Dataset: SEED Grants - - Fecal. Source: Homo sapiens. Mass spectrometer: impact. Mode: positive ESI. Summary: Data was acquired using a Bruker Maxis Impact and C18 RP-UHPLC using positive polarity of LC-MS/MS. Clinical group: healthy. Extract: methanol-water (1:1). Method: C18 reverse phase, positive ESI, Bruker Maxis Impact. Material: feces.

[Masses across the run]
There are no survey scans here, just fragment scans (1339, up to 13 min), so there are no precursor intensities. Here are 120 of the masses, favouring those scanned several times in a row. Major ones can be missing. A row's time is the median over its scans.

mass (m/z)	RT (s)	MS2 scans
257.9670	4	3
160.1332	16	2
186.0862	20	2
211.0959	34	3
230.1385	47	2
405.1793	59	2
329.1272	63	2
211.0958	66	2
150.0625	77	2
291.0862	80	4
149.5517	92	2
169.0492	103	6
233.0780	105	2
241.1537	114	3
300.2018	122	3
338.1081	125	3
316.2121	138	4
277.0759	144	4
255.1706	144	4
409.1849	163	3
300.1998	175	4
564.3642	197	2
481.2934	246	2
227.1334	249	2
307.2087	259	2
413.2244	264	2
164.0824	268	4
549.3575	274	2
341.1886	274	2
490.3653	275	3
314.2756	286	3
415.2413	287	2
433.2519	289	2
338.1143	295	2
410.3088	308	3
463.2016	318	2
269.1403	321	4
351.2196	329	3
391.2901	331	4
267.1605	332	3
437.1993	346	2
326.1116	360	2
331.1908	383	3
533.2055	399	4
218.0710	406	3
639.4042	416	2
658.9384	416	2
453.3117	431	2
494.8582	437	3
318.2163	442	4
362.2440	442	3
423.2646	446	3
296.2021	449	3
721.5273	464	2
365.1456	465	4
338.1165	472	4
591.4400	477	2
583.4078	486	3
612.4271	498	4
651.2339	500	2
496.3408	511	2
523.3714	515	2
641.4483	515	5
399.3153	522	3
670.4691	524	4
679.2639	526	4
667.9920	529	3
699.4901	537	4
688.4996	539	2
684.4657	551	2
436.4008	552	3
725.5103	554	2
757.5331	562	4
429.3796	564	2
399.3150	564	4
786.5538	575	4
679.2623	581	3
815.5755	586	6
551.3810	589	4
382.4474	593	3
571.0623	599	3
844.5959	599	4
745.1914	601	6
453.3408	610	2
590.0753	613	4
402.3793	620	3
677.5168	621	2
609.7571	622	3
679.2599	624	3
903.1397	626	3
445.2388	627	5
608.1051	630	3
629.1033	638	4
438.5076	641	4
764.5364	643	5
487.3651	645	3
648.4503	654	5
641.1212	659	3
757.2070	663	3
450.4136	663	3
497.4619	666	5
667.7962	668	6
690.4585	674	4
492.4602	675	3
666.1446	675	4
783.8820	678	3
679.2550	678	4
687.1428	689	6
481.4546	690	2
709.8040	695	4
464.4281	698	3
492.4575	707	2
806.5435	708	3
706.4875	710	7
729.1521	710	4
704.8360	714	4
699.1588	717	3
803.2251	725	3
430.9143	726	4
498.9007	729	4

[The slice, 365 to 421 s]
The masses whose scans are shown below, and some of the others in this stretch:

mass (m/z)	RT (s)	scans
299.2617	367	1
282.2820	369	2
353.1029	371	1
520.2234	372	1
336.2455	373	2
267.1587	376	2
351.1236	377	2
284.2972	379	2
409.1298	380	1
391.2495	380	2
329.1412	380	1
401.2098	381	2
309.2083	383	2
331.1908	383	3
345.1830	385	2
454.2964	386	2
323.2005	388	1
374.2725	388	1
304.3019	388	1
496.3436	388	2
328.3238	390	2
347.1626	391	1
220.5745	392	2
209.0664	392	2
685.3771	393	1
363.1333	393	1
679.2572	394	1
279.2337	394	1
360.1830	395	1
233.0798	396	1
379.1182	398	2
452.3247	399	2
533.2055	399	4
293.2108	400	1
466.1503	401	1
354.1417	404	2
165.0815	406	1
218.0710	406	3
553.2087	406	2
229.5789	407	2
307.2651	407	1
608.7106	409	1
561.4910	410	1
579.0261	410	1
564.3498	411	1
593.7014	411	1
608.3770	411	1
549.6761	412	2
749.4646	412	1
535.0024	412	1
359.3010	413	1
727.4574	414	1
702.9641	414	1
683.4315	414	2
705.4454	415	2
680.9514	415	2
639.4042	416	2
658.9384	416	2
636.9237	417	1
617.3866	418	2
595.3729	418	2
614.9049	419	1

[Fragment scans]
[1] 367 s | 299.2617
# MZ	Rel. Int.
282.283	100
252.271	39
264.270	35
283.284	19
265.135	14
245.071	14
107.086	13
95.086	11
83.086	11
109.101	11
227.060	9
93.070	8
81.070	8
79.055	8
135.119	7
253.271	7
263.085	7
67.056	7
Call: Small ions: 95.086 C7H11+, 93.070 C7H9+, 83.086 C6H11+, 81.070 C6H9+, 79.055 C6H7+.

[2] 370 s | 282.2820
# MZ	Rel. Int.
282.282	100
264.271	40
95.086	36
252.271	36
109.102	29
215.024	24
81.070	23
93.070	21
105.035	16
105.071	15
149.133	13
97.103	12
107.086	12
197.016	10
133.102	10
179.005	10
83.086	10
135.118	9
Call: Neutral losses: H2O to 264.271, CH2O to 252.271. Small ions: 95.086 C7H11+, 81.070 C6H9+.

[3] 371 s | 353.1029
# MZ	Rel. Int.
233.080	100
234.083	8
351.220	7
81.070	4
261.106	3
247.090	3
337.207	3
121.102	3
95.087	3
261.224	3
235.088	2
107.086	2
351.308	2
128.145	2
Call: Ion C18H18NaO6+, likely [M+Na]+ of C18H18O6; structure open. Estimated probability 0.85.
Peaks: 233.080 C13H13O4+
Ranked candidates for C18H18O6 [M+Na]+: O=C(OCCOCCOC(=O)c1ccccc1O)c1ccccc1 (in silico): 0.22; something else: 0.78

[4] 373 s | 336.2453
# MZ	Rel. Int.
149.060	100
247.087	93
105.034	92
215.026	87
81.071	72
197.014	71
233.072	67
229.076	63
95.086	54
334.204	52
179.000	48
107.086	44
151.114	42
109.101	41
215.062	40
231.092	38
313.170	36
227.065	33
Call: Small ions: 109.101 C8H13+, 107.086 C8H11+, 95.086 C7H11+.

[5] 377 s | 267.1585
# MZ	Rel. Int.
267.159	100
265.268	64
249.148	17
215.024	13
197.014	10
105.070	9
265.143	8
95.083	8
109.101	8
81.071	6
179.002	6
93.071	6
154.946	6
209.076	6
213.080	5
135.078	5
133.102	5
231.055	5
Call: Tentative composition C15H23O4+.

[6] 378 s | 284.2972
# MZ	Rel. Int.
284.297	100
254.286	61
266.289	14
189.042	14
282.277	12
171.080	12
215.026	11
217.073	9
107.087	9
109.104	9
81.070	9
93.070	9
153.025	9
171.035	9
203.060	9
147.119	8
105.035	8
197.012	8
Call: Neutral losses: CH2O to 254.286. Small ions: 81.070 C6H9+.

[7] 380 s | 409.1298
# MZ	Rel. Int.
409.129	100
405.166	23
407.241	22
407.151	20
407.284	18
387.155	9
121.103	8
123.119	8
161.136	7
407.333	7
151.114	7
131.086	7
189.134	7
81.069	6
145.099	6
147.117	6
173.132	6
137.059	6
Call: Small ions: 147.117 C11H15+, 131.086 C10H11+.

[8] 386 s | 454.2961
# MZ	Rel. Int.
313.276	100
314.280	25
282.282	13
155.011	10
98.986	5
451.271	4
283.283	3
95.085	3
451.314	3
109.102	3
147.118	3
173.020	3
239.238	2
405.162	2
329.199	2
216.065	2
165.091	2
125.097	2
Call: Composition C21H45NO7P+; not identified further.

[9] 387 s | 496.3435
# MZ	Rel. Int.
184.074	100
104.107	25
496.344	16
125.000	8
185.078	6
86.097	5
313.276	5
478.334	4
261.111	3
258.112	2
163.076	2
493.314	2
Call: LPC 16:0, C24H50NO7P, [M+H]+ (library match). Branching and the place of the chain on the backbone are not determined.
Peaks: 125.000 C2H6O4P+; 104.107 C5H14NO+; 86.097 C5H12N+

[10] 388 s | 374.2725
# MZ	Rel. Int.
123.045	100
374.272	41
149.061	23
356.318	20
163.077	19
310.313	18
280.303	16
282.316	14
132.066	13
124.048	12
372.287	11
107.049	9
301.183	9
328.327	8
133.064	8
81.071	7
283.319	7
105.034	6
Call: Ion C23H36NO3+, likely [M+H]+ of C23H35NO3; structure open. Estimated probability 0.87. Class: Phenols. A better scan would help confirm this.
Peaks: 374.272 C23H36NO3+ precursor; 149.061 C9H9O2+; 133.064 C9H9O+; 132.066 C5H10NO3+; 123.045 C7H7O2+; 107.049 C7H7O+; 105.034 C7H5O+; 81.071 C6H9+
Ranked candidates for C23H35NO3 [M+H]+: CC(C)CNC(=O)C=CC=CCCCCCCCCc1ccc(O)c(O)c1 (in silico): 0.16; something else: 0.84

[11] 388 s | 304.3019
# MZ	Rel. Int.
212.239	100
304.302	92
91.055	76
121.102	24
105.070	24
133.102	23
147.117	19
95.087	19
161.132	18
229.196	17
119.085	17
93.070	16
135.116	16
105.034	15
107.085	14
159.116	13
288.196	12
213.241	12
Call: Composition C21H38N+; not identified further. Estimated probability 0.95. Class: Benzene and substituted derivatives. A better scan would help confirm this.
Peaks: 304.302 C21H38N+ precursor; 161.132 C12H17+; 159.116 C12H15+; 147.117 C11H15+; 135.116 C10H15+; 133.102 C10H13+; 121.102 C9H13+; 119.085 C9H11+; 107.085 C8H11+; 105.070 C8H9+; 95.087 C7H11+; 93.070 C7H9+; 91.055 C7H7+

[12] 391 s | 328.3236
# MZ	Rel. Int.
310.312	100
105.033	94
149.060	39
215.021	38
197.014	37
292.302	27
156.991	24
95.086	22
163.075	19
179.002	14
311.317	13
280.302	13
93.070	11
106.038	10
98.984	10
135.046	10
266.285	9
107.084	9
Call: Neutral losses: H2O to 310.312, 2 H2O to 292.302. Candidate ion formulas, none certain: C20H42NO2+, score 0.74. If right, neutral C20H41NO2, [M+H]+. Under C20H42NO2+: assigned product ions: 310.312 C20H40NO+, 266.285 C18H36N+, 107.084 C8H11+, 95.086 C7H11+, 93.070 C7H9+.

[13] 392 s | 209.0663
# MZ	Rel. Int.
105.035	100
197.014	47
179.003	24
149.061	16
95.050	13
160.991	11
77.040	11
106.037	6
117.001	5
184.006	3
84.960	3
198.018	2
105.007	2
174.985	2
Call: The ion at 105.035 would be the monomer if this is a proton-bound dimer.

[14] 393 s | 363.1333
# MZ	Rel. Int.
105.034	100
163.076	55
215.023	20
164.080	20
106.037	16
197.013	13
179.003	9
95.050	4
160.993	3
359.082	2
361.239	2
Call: Candidate ion formulas, none certain: C13H23N4O6S+, score 0.09.

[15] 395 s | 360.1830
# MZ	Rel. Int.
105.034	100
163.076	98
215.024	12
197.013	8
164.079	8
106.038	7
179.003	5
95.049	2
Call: [M+NH4]+ of C20H22O5; best candidate, uncertain: Di(propylene glycol) dibenzoate, CC(COCC(C)OC(=O)c1ccccc1)OC(=O)c1ccccc1. Estimated probability 0.62. Class: Benzene and substituted derivatives.
Peaks: 163.076 C10H11O2+; 105.034 C7H5O+
Ranked candidates for C20H22O5 [M+NH4]+: Di(propylene glycol) dibenzoate, CC(COCC(C)OC(=O)c1ccccc1)OC(=O)c1ccccc1: 0.62; 2-(2-benzoyloxypropoxy)propyl benzoate, CC(COC(=O)c1ccccc1)OCC(C)OC(=O)c1ccccc1: 0.14; 2-(1-benzoyloxypropan-2-yloxy)propyl benzoate, CC(COC(=O)c1ccccc1)OC(C)COC(=O)c1ccccc1: 0.06; 3-(3-benzoyloxypropoxy)propyl benzoate, O=C(OCCCOCCCOC(=O)c1ccccc1)c1ccccc1: 0.04; something else: 0.14

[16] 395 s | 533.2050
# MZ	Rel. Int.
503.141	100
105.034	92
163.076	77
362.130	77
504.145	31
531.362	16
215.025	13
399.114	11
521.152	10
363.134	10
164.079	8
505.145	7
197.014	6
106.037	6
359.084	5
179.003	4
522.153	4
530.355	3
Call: Tentative composition C26H26FN8O4+. This spectrum alone may not be enough to confirm it. Estimated probability 0.73.
Ranked candidates for C26H25FN8O4 [M+H]+: C#CCN(Cc1cc2c(=O)[nH]c(C)nc2cc1C)c1ccc(C(=O)NC(CCc2nn[nH]n2)C(=O)O)c(F)c1: 0.50; something else: 0.50

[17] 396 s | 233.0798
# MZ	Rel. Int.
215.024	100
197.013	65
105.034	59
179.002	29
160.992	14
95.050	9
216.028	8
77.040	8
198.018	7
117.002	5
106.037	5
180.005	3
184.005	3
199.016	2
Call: Small ions: 95.050 C6H7O+, 77.040 C6H5+.

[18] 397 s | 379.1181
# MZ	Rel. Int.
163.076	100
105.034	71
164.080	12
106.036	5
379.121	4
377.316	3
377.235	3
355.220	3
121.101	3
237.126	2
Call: Ion C20H20NaO6+, likely [M+Na]+ of C20H20O6; structure open. Estimated probability 0.80.
Peaks: 163.076 C10H11O2+; 105.034 C7H5O+
Ranked candidates for C20H20O6 [M+Na]+: CC(COC(=O)C(C)OC(=O)c1ccccc1)OC(=O)c1ccccc1 (in silico): 0.06; CC(COC(=O)c1ccccc1)OC(=O)C(C)OC(=O)c1ccccc1 (in silico): 0.04; something else: 0.90

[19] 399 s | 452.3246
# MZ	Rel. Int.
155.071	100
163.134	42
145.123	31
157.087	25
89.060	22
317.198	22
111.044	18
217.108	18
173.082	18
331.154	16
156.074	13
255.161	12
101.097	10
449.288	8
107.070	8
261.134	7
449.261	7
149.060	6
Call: Composition C22H46NO8+; not identified further. Estimated probability 1.00.
Peaks: 217.108 C10H17O5+; 173.082 C8H13O4+; 157.087 C8H13O3+; 155.071 C8H11O3+; 149.060 C9H9O2+; 145.123 C8H17O2+; 111.044 C6H7O2+; 107.070 C4H11O3+; 101.097 C6H13O+; 89.060 C4H9O2+

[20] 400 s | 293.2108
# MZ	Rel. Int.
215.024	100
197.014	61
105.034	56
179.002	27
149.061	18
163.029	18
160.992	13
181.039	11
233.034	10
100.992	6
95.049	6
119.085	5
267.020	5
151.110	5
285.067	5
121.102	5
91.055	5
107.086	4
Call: Tentative composition C18H29O3+. This spectrum alone may not be enough to confirm it. Some main peaks are unassigned, so the spectrum may be mixed.

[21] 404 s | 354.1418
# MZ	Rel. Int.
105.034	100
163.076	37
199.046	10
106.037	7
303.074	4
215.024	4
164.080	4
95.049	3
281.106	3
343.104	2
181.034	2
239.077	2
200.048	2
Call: No confident match or formula.

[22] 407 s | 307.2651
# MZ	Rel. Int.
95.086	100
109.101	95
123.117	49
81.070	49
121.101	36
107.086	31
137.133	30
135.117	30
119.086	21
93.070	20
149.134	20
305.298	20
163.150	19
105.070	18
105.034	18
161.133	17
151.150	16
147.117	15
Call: Composition C20H35O2+; not identified further. Estimated probability 1.00.
Peaks: 161.133 C12H17+; 147.117 C11H15+; 137.133 C10H17+; 135.117 C10H15+; 123.117 C9H15+; 121.101 C9H13+; 119.086 C9H11+; 109.101 C8H13+; 107.086 C8H11+; 105.070 C8H9+; 105.034 C7H5O+; 95.086 C7H11+; 93.070 C7H9+; 81.070 C6H9+

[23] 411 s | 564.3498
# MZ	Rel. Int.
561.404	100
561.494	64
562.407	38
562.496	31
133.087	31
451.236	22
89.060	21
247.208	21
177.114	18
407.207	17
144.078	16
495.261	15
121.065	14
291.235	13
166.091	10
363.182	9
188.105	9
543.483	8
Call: Small ions: 121.065 C8H9O+, 89.060 C4H9O2+. Commonly read as 89.060 (polyethylene glycol unit), though other structures fit.

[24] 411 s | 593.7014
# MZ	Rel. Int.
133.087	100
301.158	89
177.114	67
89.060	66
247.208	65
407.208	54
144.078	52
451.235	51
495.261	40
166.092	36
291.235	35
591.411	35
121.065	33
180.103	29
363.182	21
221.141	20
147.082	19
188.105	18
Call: Small ions: 121.065 C8H9O+, 89.060 C4H9O2+. Commonly read as 89.060 (polyethylene glycol unit), though other structures fit.

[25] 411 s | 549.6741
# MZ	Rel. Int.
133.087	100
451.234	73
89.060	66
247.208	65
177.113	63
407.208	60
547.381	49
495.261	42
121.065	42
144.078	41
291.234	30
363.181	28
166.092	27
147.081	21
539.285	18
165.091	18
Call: Small ions: 121.065 C8H9O+, 89.060 C4H9O2+. Commonly read as 89.060 (polyethylene glycol unit), though other structures fit.

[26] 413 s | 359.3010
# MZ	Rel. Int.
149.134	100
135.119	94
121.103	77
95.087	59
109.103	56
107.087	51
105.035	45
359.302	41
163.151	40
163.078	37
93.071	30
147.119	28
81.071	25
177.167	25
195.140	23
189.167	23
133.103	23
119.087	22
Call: Small ions: 93.071 C7H9+, 81.071 C6H9+.

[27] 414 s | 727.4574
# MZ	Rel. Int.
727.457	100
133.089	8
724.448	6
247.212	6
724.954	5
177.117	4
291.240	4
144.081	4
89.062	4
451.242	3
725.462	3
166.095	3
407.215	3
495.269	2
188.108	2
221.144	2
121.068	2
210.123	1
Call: Tentative composition C37H68NaO12+. Another ion of the same compound would help confirm this.

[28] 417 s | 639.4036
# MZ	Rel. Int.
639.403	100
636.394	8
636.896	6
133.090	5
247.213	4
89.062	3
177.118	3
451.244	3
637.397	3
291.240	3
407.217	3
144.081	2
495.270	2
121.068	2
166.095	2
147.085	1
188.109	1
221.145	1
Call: Tentative composition C33H60NaO10+. Another ion of the same compound would help confirm this.

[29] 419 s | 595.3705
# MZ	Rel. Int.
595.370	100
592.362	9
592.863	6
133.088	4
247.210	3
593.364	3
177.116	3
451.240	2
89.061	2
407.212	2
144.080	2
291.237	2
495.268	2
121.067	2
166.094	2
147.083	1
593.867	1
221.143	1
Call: Small ions: 144.080 C10H10N+.

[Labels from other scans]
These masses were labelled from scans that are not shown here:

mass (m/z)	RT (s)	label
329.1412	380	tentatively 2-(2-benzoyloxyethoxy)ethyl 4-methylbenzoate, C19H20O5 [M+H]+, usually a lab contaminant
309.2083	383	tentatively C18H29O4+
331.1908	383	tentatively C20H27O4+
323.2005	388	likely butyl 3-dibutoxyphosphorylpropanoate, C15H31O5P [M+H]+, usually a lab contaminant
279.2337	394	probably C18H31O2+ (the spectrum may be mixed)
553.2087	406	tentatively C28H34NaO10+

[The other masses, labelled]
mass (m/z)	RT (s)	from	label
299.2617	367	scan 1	no label
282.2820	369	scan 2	no label
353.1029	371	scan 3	probably C18H18O6 [M+Na]+
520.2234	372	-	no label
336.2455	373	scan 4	no label
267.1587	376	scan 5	tentatively C15H23O4+
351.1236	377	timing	probably [M+Na]+ of the molecule that gives 329.1412 (tentatively 2-(2-benzoyloxyethoxy)ethyl 4-methylbenzoate), usually a lab contaminant
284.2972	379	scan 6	no label
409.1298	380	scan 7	no label
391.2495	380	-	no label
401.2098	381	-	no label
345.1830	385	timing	probably [M+Na]+ of the molecule that gives 323.2005 (likely butyl 3-dibutoxyphosphorylpropanoate), usually a lab contaminant
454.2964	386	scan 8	probably C21H45NO7P+
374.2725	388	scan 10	probably C23H35NO3 [M+H]+
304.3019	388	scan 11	probably C21H38N+
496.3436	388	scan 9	putatively LPC 16:0, C24H50NO7P [M+H]+
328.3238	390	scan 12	no label
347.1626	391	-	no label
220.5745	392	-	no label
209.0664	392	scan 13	no label
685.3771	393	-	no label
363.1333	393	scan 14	no label
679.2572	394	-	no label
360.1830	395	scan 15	tentatively Di(propylene glycol) dibenzoate, C20H22O5 [M+NH4]+, usually a lab contaminant
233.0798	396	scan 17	no label
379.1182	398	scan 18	probably C20H20O6 [M+Na]+
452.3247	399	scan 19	C22H46NO8+
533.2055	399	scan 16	tentatively C26H26FN8O4+
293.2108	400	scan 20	tentatively C18H29O3+ (the spectrum may be mixed)
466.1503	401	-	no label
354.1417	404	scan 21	no label
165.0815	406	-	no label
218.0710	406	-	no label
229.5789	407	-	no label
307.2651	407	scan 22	C20H35O2+
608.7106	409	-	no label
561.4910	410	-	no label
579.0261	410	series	likely an ethoxylated polymer, one of a series with steps of C2H4O
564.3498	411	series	likely an ethoxylated polymer, one of a series with steps of C2H4O
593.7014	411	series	likely an ethoxylated polymer, one of a series with steps of C2H4O
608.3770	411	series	likely an ethoxylated polymer, one of a series with steps of C2H4O
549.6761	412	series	likely an ethoxylated polymer, one of a series with steps of C2H4O
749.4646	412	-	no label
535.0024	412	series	likely an ethoxylated polymer, one of a series with steps of C2H4O
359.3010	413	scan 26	no label
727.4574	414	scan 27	tentatively C37H68NaO12+
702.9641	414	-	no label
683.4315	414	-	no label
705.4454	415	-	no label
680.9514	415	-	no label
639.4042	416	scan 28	tentatively C33H60NaO10+
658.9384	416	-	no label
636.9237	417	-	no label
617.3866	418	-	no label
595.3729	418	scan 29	no label
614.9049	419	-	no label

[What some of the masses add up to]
- At 380 s, 2 masses probably come from one molecule, tentatively 2-(2-benzoyloxyethoxy)ethyl 4-methylbenzoate (C19H20O5), usually a lab contaminant: 329.1412 [M+H]+ and 351.1236 [M+Na]+.
- At 388 s, 2 masses probably come from one molecule, likely butyl 3-dibutoxyphosphorylpropanoate (C15H31O5P), usually a lab contaminant: 323.2005 [M+H]+ and 345.1830 [M+Na]+.